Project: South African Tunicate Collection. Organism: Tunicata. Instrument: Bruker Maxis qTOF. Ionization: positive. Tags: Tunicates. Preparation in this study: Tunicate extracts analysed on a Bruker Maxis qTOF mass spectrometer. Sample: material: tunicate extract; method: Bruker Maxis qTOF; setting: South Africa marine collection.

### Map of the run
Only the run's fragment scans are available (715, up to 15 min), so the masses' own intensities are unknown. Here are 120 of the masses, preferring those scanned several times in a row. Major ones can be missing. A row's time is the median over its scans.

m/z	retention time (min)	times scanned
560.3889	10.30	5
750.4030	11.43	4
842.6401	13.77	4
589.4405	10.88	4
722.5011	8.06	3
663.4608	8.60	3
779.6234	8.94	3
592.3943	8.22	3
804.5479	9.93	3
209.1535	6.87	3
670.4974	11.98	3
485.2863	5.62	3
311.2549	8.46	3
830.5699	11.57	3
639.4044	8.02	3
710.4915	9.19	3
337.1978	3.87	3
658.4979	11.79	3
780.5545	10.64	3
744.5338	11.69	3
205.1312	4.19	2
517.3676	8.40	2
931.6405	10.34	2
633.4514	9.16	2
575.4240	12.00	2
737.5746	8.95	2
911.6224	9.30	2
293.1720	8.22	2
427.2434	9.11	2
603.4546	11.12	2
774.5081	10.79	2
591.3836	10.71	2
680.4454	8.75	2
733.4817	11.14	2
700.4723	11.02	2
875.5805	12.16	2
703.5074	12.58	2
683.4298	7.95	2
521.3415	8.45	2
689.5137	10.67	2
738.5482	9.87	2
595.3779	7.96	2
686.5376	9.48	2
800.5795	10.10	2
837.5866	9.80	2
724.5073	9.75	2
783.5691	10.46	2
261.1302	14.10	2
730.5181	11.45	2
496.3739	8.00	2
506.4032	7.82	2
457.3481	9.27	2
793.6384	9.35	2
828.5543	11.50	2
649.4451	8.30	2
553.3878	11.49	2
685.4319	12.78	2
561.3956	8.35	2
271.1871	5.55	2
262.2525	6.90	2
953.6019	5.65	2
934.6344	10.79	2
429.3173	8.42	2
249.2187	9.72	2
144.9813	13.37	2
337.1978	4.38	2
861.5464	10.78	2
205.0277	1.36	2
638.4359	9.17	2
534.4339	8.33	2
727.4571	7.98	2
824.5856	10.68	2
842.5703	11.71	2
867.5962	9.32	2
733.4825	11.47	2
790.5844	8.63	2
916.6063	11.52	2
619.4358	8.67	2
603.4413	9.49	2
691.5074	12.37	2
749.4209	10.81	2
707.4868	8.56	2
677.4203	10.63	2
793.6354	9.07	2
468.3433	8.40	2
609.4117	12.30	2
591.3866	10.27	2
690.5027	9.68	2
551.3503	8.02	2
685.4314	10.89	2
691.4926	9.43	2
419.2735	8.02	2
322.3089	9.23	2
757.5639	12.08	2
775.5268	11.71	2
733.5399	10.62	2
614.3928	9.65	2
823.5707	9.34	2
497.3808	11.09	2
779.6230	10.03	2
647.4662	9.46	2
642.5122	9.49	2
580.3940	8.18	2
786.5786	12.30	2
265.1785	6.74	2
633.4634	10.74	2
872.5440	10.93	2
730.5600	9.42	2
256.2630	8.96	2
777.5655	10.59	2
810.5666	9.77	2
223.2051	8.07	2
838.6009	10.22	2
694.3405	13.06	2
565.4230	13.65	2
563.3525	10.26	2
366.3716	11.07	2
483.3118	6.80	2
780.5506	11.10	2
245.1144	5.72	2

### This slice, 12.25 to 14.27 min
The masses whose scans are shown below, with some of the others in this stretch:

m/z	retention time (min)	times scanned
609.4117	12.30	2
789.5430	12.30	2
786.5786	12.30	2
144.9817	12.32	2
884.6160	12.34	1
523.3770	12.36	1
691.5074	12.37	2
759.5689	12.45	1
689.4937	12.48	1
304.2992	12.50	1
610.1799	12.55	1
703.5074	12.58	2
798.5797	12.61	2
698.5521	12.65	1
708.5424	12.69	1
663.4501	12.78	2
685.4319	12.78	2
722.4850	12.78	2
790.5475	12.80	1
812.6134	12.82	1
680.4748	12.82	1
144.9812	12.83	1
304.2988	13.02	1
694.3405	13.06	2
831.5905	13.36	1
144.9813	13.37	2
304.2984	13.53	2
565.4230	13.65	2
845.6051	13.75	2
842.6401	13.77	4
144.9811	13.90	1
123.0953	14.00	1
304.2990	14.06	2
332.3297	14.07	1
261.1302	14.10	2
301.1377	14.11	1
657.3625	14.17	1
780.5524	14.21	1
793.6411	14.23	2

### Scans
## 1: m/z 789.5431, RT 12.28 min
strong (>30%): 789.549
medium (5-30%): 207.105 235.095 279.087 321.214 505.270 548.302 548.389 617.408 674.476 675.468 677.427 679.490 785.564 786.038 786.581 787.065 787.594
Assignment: Ion formula probably C44H79NaO8P+. Another ion of the same compound would help confirm this.

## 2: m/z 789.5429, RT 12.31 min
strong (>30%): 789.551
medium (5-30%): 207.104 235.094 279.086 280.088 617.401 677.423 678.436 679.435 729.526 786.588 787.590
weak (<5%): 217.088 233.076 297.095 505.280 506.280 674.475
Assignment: Precursor loses C2H4O2 to 729.526.

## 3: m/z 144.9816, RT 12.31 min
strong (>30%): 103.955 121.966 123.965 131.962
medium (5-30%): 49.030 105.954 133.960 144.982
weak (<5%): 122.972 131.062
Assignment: Likely inorganic or metal-containing ion.

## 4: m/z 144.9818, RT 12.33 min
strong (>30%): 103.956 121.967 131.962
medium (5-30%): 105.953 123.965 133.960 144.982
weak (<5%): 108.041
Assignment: Likely inorganic or metal-containing ion.

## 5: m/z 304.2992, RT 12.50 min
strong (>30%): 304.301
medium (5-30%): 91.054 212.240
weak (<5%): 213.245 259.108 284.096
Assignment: Ion formula C21H38N+; adduct and structure open.

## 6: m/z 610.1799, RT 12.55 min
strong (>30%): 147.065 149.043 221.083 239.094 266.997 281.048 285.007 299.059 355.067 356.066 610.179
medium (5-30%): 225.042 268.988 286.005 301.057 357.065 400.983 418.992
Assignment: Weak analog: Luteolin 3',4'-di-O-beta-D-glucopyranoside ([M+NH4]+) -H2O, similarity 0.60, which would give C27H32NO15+.

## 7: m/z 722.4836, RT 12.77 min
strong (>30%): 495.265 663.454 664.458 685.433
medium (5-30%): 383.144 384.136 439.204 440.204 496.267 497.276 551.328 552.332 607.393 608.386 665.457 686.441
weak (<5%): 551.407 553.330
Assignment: Ion formula probably C44H69NO5P+.
Fragment ions:
439.204 C26H32O4P+
495.265 C30H40O4P+
551.328 C34H48O4P+ (loss of C10H21NO)
607.393 C38H56O4P+ (loss of C6H13NO)
608.386 C37H55NO4P+ (loss of C7H14O)
663.454 C42H64O4P+ (loss of C2H5NO)

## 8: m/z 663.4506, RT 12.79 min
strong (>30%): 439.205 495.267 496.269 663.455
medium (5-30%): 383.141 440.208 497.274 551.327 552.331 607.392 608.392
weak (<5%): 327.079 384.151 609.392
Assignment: Neutral formula C42H63O4P ([M+H]+); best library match Tris(2,4-di-tert-butylphenyl)phosphate, SMILES CC(C)(C)c1ccc(OP(=O)(Oc2ccc(C(C)(C)C)cc2C(C)(C)C)Oc2ccc(C(C)(C)C)cc2C(C)(C)C)c(C(C)(C)C)c1.
Fragment ions:
383.141 C22H24O4P+
439.205 C26H32O4P+
495.267 C30H40O4P+ (loss of C12H24)
551.327 C34H48O4P+ (loss of C8H16)
607.392 C38H56O4P+ (loss of C4H8)
663.455 C42H64O4P+ (precursor)

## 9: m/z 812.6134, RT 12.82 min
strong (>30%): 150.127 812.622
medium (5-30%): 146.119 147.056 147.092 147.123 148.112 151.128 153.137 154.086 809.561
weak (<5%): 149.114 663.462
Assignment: Low-mass fragments fit 148.112 C10H14N+, 146.119 C7H16NO2+.

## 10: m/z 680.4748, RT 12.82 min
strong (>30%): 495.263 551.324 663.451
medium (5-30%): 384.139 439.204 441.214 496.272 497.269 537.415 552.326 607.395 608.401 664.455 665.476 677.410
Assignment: Appears at about the same time as scan 8, and the two masses fit one molecule, C42H63O4P, as [M+H]+ there and [M+NH4]+ here. [M+NH4]+ of C42H63O4P, probably Tris(2,4-di-tert-butylphenyl)phosphate, CC(C)(C)c1ccc(OP(=O)(Oc2ccc(C(C)(C)C)cc2C(C)(C)C)Oc2ccc(C(C)(C)C)cc2C(C)(C)C)c(C(C)(C)C)c1.
Fragment ions:
384.139 C21H23NO4P+
439.204 C26H32O4P+
495.263 C30H40O4P+ (loss of C12H27N)
607.395 C38H56O4P+ (loss of C4H11N)
663.451 C42H64O4P+ (loss of NH3)
Possible structures for C42H63O4P [M+NH4]+ (probability):
Tris(2,4-di-tert-butylphenyl)phosphate, CC(C)(C)c1ccc(OP(=O)(Oc2ccc(C(C)(C)C)cc2C(C)(C)C)Oc2ccc(C(C)(C)C)cc2C(C)(C)C)c(C(C)(C)C)c1 (0.82)
not listed (0.18)

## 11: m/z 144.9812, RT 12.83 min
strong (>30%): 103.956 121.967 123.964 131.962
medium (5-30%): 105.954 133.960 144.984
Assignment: Likely inorganic or metal-containing ion.

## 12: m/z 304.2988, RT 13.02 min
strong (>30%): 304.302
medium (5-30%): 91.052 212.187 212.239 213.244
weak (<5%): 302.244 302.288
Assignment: [M]+ of C21H38N; probably Benzododecinium, CCCCCCCCCCCC[N+](C)(C)Cc1ccccc1 or a near isomer.

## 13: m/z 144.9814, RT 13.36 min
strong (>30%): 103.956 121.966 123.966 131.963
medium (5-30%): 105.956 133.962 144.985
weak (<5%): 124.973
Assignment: Likely inorganic or metal-containing ion.

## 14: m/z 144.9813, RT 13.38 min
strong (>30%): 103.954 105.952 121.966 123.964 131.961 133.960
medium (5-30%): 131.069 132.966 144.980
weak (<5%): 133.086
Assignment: Likely inorganic or metal-containing ion.

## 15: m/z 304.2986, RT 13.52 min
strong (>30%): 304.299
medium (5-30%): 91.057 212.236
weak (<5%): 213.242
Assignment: Ion formula C21H38N+; adduct and structure open. Likely class: Benzene and substituted derivatives. A better scan would help confirm this.
Fragment ions:
212.236 C14H30N+ (loss of C7H8)
304.299 C21H38N+ (precursor)

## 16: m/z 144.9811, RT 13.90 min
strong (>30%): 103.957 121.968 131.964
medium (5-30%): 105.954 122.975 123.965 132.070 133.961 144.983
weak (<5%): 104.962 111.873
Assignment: Likely inorganic or metal-containing ion.

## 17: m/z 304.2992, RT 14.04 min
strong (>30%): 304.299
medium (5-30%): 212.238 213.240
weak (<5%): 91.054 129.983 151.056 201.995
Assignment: Ion formula C21H38N+; adduct and structure open. A better scan would help confirm this.
Fragment ions:
91.054 C7H7+
212.238 C14H30N+ (loss of C7H8)
304.299 C21H38N+ (precursor)

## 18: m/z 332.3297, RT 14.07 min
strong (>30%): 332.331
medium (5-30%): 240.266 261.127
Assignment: Ion formula C23H42N+; adduct and structure open. A better scan would help confirm this.

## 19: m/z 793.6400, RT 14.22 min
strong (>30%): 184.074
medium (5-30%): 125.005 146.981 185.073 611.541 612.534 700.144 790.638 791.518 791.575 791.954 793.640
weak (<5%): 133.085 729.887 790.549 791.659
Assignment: Ion C43H90N2O8P+, likely [M+NH4]+ of C43H86NO8P; structure open. A better scan would help confirm this.
Fragment ions:
612.534 C40H70NO3+
793.640 C43H90N2O8P+ (precursor)

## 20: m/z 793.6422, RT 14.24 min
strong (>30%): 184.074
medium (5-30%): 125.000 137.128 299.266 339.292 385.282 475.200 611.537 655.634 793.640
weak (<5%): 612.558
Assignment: Ion formula probably C43H90N2O8P+. Likely class: Glycerophospholipids.
Fragment ions:
125.000 C2H6O4P+
385.282 C17H42N2O5P+
612.558 C37H74NO5+ (loss of C6H16NO3P)
655.634 C40H83N2O4+ (loss of C3H7O4P)
793.640 C43H90N2O8P+ (precursor)

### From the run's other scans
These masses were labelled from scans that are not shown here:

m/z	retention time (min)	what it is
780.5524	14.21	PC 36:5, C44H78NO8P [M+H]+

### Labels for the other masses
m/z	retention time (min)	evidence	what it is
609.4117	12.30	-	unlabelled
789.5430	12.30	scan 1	tentatively C44H79NaO8P+
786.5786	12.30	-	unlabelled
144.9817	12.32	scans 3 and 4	probably an inorganic or metal-containing ion
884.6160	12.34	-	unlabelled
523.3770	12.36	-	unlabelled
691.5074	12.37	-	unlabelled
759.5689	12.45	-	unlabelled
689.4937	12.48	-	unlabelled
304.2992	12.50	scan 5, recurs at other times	probably C21H38N+ (perhaps background, or a peak's tail)
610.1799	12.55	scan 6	unlabelled
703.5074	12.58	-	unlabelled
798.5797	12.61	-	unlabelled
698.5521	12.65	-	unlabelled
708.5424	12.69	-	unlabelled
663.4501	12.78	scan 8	putatively Tris(2,4-di-tert-butylphenyl)phosphate, C42H63O4P [M+H]+, usually a lab contaminant
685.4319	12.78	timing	probably [M+Na]+ of the molecule that gives 663.4501 (putatively Tris(2,4-di-tert-butylphenyl)phosphate), usually a lab contaminant
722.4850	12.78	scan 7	tentatively C44H69NO5P+
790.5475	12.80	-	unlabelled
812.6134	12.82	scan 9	unlabelled
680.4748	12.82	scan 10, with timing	probably [M+NH4]+ of the molecule that gives 663.4501 (putatively Tris(2,4-di-tert-butylphenyl)phosphate), usually a lab contaminant
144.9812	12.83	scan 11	probably an inorganic or metal-containing ion
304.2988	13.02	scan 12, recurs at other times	likely Benzododecinium or an isomer, C21H38N [M]+, usually a lab contaminant (perhaps background, or a peak's tail)
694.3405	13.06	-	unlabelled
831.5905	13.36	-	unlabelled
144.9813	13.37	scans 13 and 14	probably an inorganic or metal-containing ion
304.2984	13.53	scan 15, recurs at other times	probably C21H38N+ (perhaps background, or a peak's tail)
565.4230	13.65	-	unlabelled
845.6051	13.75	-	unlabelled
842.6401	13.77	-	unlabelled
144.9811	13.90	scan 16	probably an inorganic or metal-containing ion
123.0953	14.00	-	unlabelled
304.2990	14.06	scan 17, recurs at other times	probably C21H38N+ (perhaps background, or a peak's tail)
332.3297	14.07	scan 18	probably C23H42N+
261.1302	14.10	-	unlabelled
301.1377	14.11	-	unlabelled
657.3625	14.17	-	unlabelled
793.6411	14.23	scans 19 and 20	probably C43H86NO8P [M+NH4]+

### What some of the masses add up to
- At 12.78 min, 3 masses probably come from one molecule, putatively Tris(2,4-di-tert-butylphenyl)phosphate (C42H63O4P), usually a lab contaminant: 663.4501 [M+H]+, 685.4319 [M+Na]+ and 680.4748 [M+NH4]+.